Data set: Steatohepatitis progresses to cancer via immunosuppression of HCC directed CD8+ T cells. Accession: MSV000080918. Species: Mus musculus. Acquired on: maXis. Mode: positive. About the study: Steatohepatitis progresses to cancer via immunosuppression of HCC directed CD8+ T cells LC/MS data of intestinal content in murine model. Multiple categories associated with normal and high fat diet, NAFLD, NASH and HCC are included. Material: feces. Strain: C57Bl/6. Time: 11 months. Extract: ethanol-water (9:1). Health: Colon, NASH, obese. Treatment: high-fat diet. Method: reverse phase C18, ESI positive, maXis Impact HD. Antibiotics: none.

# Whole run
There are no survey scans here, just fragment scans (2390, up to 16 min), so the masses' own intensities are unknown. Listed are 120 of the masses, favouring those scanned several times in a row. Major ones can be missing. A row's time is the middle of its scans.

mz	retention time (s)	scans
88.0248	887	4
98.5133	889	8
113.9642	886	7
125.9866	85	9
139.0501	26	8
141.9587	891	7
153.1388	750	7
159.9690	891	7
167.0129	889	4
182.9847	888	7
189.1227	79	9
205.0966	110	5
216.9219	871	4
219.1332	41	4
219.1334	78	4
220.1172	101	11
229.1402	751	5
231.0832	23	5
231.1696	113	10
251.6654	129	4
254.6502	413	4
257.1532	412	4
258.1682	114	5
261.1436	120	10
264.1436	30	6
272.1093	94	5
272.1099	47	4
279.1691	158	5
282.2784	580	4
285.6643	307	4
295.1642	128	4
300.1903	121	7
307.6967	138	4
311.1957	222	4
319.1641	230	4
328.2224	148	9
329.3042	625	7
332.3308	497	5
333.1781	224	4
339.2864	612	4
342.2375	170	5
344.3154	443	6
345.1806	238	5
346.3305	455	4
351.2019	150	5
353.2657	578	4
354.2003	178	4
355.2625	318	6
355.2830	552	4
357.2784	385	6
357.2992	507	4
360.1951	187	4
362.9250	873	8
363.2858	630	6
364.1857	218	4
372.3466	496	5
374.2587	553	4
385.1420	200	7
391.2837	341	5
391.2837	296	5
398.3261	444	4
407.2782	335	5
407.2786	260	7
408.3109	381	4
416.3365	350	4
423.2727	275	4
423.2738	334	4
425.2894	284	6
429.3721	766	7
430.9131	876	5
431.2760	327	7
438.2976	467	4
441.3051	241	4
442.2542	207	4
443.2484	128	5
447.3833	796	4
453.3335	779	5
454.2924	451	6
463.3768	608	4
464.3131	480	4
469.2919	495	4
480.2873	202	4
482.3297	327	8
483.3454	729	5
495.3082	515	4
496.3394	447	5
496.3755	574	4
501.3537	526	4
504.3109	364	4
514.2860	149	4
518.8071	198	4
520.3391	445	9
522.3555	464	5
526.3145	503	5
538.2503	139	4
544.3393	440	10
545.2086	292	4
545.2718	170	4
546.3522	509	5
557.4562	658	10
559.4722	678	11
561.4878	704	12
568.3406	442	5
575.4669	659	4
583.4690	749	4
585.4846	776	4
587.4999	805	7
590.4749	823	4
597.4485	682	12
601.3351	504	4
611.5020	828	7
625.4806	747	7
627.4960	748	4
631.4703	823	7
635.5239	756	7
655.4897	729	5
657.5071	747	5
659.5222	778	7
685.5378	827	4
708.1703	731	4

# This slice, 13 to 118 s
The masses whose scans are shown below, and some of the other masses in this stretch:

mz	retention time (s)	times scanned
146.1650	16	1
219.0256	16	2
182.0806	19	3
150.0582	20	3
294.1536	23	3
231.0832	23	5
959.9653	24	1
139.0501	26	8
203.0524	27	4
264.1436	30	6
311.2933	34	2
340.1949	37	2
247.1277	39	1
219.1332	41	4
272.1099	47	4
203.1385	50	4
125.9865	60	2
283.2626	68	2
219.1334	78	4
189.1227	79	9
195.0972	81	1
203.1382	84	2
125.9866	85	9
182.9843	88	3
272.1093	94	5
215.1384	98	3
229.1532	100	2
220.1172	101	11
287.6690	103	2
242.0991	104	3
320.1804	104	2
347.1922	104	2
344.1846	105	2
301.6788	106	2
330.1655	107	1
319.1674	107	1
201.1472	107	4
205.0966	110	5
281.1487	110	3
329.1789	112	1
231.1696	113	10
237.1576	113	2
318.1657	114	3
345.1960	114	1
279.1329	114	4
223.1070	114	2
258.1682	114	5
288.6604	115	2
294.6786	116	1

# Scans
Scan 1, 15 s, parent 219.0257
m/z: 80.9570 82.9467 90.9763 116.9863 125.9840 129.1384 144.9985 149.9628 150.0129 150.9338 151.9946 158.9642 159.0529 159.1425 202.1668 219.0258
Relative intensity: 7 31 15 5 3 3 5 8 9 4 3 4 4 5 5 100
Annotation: Reads as inorganic or metal-containing ion. A better scan would help confirm this.

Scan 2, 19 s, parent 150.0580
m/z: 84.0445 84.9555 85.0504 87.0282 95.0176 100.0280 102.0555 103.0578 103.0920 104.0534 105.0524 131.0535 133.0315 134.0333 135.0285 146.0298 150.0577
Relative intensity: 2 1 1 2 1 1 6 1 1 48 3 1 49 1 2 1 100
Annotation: C5H11NO2S, seen as [M+H]+; assigned to Methionine, CSCCC(N)C(=O)O. Class: Carboxylic acids and derivatives.
Chance of each structure for C5H11NO2S [M+H]+: Methionine, CSCCC(N)C(=O)O (91%) | not listed (9%)
Assigned peaks: 150.0577 C5H12NO2S+ precursor | 133.0315 C5H9O2S+ loss of NH3 | 104.0534 C4H10NS+ loss of CH2O2 | 102.0555 C4H8NO2+ loss of CH4S

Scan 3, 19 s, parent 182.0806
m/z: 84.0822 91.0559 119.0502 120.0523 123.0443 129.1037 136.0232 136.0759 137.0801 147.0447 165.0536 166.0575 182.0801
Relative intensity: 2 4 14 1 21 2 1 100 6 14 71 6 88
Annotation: C9H11NO3, seen as [M+H]+. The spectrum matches Tyrosine, NC(Cc1ccc(O)cc1)C(=O)O (MSI level 2). Class: Organic acids and derivatives > Carboxylic acids and derivatives.
Assigned peaks: 182.0801 C9H12NO3+ precursor | 165.0536 C9H9O3+ loss of NH3 | 147.0447 C9H7O2+ loss of H2O + NH3 | 136.0759 C8H10NO+ loss of CH2O2 | 123.0443 C7H7O2+ loss of C2H5NO | 119.0502 C8H7O+ loss of CH5NO2

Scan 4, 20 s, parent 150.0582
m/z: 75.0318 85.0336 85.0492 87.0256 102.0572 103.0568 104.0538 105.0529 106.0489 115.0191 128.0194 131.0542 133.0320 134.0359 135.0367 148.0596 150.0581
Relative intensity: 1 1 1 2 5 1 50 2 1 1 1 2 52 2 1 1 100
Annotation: C5H11NO2S, seen as [M+H]+; assigned to Methionine, CSCCC(N)C(=O)O. Class: Carboxylic acids and derivatives.
Chance of each structure for C5H11NO2S [M+H]+: Methionine, CSCCC(N)C(=O)O (91%) | not listed (9%)
Assigned peaks: 150.0581 C5H12NO2S+ precursor | 133.0320 C5H9O2S+ loss of NH3 | 104.0538 C4H10NS+ loss of CH2O2

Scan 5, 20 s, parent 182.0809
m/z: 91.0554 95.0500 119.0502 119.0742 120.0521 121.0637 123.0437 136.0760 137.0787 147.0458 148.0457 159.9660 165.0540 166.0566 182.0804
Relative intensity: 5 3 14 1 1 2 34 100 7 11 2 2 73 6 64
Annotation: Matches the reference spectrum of Tyrosine. Formula C9H11NO3, ion [M+H]+, structure NC(Cc1ccc(O)cc1)C(=O)O. Belongs to Carboxylic acids and derivatives.
Assigned peaks: 182.0804 C9H12NO3+ precursor | 165.0540 C9H9O3+ loss of NH3 | 136.0760 C8H10NO+ loss of CH2O2 | 123.0437 C7H7O2+ loss of C2H5NO | 121.0637 C8H9O+ loss of CH3NO2 | 119.0502 C8H7O+ loss of CH5NO2 | 95.0500 C6H7O+ loss of C3H5NO2

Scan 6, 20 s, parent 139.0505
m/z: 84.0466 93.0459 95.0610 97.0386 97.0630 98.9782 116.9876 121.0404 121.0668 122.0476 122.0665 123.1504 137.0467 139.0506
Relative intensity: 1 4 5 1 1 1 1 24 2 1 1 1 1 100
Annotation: Level 2: Urocanic acid | C6H6N2O2 | [M+H]+ | C(=Cc1c[nH]cn1)C(=O)O.
Assigned peaks: 121.0404 C6H5N2O+ loss of H2O | 97.0386 C4H5N2O+ loss of C2H2O | 95.0610 C5H7N2+ loss of CO2

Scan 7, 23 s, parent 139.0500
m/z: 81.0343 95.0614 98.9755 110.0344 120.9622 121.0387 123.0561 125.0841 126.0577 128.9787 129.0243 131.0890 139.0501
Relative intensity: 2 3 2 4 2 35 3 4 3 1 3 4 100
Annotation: Ion C6H7N2O2+, likely [M+H]+ of C6H6N2O2; structure open. A better scan would help confirm this.
Chance of each structure for C6H6N2O2 [M+H]+: Urocanic acid, O=C(O)C=Cc1cnc[nH]1 (44%) | 2-aminonicotinic acid, Nc1ncccc1C(=O)O (5%) | 4-aminonicotinic acid, Nc1ccncc1C(=O)O (3%) | not listed (48%)
Assigned peaks: 139.0501 C6H7N2O2+ precursor | 121.0387 C6H5N2O+ loss of H2O | 95.0614 C5H7N2+ loss of CO2 | 81.0343 C5H5O+ loss of CH2N2O

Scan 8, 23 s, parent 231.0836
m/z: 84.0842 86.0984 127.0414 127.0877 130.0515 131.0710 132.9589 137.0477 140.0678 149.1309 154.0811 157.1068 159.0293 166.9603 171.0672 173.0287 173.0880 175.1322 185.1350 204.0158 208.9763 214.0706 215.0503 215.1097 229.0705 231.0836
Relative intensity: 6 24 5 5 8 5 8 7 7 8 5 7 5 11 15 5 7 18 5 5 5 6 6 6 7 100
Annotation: Ion formula probably C8H16NaO6+. Another ion of the same compound would help confirm this.

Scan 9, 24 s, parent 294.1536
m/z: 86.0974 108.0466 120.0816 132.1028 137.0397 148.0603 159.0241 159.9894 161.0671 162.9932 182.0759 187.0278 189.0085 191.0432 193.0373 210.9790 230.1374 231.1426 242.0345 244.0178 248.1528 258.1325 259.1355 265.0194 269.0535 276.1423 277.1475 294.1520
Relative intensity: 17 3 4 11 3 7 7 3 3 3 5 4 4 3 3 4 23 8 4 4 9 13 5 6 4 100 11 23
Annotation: Ion C12H24NO7+, likely [M+H]+ of C12H23NO7; structure open.
Assigned peaks: 294.1520 C12H24NO7+ precursor | 276.1423 C12H22NO6+ loss of H2O | 258.1325 C12H20NO5+ loss of 2 H2O | 230.1374 C11H20NO4+ loss of CH2O2 + H2O | 148.0603 C5H10NO4+ | 132.1028 C6H14NO2+ | 120.0816 C8H10N+ | 86.0974 C5H12N+

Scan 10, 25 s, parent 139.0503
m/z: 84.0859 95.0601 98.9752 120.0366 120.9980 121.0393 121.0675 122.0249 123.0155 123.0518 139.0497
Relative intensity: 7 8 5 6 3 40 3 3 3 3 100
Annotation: [M+H]+ of C6H6N2O2; best candidate, uncertain: Urocanic acid, O=C(O)C=Cc1cnc[nH]1.
Chance of each structure for C6H6N2O2 [M+H]+: Urocanic acid, O=C(O)C=Cc1cnc[nH]1 (53%) | 2-aminonicotinic acid, Nc1ncccc1C(=O)O (5%) | 4-aminonicotinic acid, Nc1ccncc1C(=O)O (3%) | not listed (39%)
Assigned peaks: 139.0497 C6H7N2O2+ precursor | 121.0393 C6H5N2O+ loss of H2O | 95.0601 C5H7N2+ loss of CO2

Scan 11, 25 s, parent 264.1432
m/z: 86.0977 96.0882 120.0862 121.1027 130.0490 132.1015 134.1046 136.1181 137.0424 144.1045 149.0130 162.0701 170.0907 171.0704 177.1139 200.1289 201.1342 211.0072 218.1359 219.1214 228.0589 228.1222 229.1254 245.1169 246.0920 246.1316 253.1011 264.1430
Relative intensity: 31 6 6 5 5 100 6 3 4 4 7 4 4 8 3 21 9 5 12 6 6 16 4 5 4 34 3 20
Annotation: Ion formula probably C11H22NO6+. A better scan would help confirm this.
Assigned peaks: 264.1430 C11H22NO6+ precursor | 228.1222 C11H18NO4+ loss of 2 H2O | 219.1214 C10H19O5+ loss of CH3NO | 200.1289 C10H18NO3+ loss of CH2O2 + H2O | 132.1015 C6H14NO2+ | 130.0490 C5H8NO3+

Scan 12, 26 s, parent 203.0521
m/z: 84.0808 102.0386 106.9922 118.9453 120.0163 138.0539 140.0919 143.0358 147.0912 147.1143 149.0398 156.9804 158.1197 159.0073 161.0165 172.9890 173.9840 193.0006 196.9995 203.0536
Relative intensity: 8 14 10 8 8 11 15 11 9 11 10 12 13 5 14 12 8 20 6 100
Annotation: No confident formula. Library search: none.

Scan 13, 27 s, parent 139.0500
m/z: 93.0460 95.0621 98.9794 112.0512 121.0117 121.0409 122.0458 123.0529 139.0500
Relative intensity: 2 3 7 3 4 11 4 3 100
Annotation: Ion formula C6H7N2O2+; adduct and structure open. A better scan would help confirm this.

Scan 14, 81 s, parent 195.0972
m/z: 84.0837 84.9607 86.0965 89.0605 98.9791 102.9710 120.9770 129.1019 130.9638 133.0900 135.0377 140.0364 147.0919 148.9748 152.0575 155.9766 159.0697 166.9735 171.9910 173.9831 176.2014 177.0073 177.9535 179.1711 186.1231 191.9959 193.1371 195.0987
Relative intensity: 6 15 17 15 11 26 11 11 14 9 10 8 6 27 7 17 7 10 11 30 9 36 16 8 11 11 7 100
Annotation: Fragments with one fitting formula: 89.0605 C4H9O2+. Often a marker: 89.0605 (polyethylene glycol unit); isomers are possible. No confident formula. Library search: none.

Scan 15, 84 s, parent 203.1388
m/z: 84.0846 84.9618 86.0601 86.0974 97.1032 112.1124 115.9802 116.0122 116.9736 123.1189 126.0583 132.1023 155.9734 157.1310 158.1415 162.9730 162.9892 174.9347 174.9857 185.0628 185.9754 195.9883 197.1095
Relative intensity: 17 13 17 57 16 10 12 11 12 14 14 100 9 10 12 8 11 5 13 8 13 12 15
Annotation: Ion C9H19N2O3+, likely [M+H]+ of C9H18N2O3; structure open.
Chance of each structure for C9H18N2O3 [M+H]+: Ala-Ile, CCC(C)C(NC(=O)C(C)N)C(=O)O (36%) | Ala-Leu, CC(C)CC(NC(=O)C(C)N)C(=O)O (24%) | H-Beta-Ala-Leu-OH, CC(C)CC(NC(=O)CCN)C(=O)O (4%) | not listed (36%)
Assigned peaks: 132.1023 C6H14NO2+ loss of C3H5NO | 112.1124 C7H14N+ loss of C2H5NO3 | 86.0974 C5H12N+ | 86.0601 C4H8NO+

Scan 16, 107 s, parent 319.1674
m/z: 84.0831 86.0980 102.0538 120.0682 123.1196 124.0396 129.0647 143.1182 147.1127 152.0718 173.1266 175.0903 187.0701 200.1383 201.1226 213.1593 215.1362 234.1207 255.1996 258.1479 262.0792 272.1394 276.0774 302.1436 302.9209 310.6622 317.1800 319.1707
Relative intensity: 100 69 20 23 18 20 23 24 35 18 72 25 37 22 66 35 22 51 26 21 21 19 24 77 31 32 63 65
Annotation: Fragments with one fitting formula: 143.1182 C7H15N2O+, 124.0396 C6H6NO2+, 102.0538 C4H8NO2+. No confident formula. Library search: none.

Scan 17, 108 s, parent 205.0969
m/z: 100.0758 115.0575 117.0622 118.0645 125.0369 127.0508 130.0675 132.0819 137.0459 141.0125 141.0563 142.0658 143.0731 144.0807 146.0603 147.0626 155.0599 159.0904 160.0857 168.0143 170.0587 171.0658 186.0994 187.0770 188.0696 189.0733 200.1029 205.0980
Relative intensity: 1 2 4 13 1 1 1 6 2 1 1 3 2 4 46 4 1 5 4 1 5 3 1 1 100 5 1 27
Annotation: Putatively Tryptophan (C11H12N2O2, [M+H]+): NC(Cc1c[nH]c2ccccc12)C(=O)O The isomer O=C(O)CNCc1c[nH]c2ccccc12 fits about as well.
Assigned peaks: 205.0980 C11H13N2O2+ precursor | 188.0696 C11H10NO2+ loss of NH3 | 146.0603 C9H8NO+ loss of C2H5NO | 144.0807 C10H10N+ loss of CH3NO2 | 142.0658 C10H8N+ loss of CH5NO2 | 118.0645 C8H8N+ loss of C3H5NO2

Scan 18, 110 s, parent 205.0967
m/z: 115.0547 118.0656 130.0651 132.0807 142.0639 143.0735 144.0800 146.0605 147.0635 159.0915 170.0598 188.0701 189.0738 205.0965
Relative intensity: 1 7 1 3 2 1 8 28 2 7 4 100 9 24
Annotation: [M+H]+, C11H12N2O2, NC(Cc1c[nH]c2ccccc12)C(=O)O, Tryptophan [level 2] Could also be O=C(O)CNCc1c[nH]c2ccccc12.
Assigned peaks: 205.0965 C11H13N2O2+ precursor | 188.0701 C11H10NO2+ loss of NH3 | 170.0598 C11H8NO+ loss of H2O + NH3 | 159.0915 C10H11N2+ loss of CH2O2 | 146.0605 C9H8NO+ loss of C2H5NO | 144.0800 C10H10N+ loss of CH3NO2 | 142.0639 C10H8N+ loss of CH5NO2 | 132.0807 C9H10N+ loss of C2H3NO2 | 130.0651 C9H8N+ loss of C2H5NO2 | 118.0656 C8H8N+ loss of C3H5NO2

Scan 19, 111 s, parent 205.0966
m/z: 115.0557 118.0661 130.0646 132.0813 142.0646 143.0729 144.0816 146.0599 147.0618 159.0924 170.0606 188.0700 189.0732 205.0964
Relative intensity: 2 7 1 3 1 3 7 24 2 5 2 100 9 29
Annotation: Neutral formula C11H12N2O2 ([M+H]+); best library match Tryptophan, SMILES NC(Cc1c[nH]c2ccccc12)C(=O)O. Could also be O=C(O)CNCc1c[nH]c2ccccc12.
Assigned peaks: 205.0964 C11H13N2O2+ precursor | 188.0700 C11H10NO2+ loss of NH3 | 170.0606 C11H8NO+ loss of H2O + NH3 | 159.0924 C10H11N2+ loss of CH2O2 | 146.0599 C9H8NO+ loss of C2H5NO | 144.0816 C10H10N+ loss of CH3NO2 | 132.0813 C9H10N+ loss of C2H3NO2 | 118.0661 C8H8N+ loss of C3H5NO2

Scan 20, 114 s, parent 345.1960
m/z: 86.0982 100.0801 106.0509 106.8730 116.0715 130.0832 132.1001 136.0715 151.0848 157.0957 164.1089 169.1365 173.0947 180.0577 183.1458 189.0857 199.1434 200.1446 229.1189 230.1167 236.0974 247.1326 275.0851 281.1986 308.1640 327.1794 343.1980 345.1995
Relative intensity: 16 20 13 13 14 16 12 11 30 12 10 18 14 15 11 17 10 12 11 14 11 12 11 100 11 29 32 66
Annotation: Fragments with one fitting formula: 116.0715 C5H10NO2+. No confident formula. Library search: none.

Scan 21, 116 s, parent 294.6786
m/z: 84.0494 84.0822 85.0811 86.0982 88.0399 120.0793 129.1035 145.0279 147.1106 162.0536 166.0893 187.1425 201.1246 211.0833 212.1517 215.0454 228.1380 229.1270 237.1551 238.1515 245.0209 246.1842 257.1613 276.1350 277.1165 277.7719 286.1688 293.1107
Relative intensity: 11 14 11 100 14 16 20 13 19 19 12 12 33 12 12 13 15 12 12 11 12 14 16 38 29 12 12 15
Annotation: Fragments with one fitting formula: 88.0399 C3H6NO2+. No confident formula. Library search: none.

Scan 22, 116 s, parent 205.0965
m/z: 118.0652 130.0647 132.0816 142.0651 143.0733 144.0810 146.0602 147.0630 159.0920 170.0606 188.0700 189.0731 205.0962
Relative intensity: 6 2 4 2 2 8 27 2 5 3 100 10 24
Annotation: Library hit: Tryptophan; C11H12N2O2; [M+H]+; C(c1c[nH]c2ccccc12)C(N)C(=O)O. Could also be O=C(O)CNCc1c[nH]c2ccccc12.
Assigned peaks: 205.0962 C11H13N2O2+ precursor | 188.0700 C11H10NO2+ loss of NH3 | 170.0606 C11H8NO+ loss of H2O + NH3 | 159.0920 C10H11N2+ loss of CH2O2 | 146.0602 C9H8NO+ loss of C2H5NO | 144.0810 C10H10N+ loss of CH3NO2 | 132.0816 C9H10N+ loss of C2H3NO2 | 118.0652 C8H8N+ loss of C3H5NO2

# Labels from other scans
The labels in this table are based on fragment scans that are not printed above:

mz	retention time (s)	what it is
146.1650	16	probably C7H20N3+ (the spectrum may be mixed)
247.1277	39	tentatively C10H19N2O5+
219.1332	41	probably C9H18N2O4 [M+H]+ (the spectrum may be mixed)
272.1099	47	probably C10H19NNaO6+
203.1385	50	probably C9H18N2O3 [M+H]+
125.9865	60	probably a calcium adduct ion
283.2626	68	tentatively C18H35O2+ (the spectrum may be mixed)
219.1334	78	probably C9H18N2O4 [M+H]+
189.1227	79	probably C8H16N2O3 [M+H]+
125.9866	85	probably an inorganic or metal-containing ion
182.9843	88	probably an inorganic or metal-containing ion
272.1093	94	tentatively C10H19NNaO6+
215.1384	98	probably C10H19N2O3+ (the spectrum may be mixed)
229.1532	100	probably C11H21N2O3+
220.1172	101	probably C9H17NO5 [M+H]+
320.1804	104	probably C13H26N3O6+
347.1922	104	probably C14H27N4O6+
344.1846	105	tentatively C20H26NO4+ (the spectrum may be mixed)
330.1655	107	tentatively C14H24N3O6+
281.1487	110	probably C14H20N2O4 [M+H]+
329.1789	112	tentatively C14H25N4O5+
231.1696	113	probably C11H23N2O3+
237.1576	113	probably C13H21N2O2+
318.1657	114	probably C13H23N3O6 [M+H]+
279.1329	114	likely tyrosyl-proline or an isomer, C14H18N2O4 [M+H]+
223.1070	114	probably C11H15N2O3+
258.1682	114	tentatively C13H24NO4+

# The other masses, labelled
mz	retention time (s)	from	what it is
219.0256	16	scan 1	probably an inorganic or metal-containing ion
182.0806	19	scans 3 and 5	putatively Tyrosine, C9H11NO3 [M+H]+
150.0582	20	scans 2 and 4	Methionine, C5H11NO2S [M+H]+
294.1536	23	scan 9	probably C12H23NO7 [M+H]+
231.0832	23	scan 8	tentatively C8H16NaO6+
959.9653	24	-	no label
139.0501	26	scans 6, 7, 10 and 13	putatively Urocanic acid, C6H6N2O2 [M+H]+
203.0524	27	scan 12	no label
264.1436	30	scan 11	tentatively C11H22NO6+
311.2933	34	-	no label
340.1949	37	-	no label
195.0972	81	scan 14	no label
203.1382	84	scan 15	probably C9H18N2O3 [M+H]+
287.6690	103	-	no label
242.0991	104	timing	probably [M+Na]+ of the molecule that gives 220.1172 (C9H17NO5)
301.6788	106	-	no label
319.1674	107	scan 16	no label
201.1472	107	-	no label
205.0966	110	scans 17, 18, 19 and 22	putatively Tryptophan or an isomer, C11H12N2O2 [M+H]+
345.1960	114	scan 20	no label
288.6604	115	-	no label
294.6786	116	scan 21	no label

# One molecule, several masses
- At 101 s, 2 masses probably come from one molecule, C9H17NO5: 220.1172 [M+H]+ and 242.0991 [M+Na]+.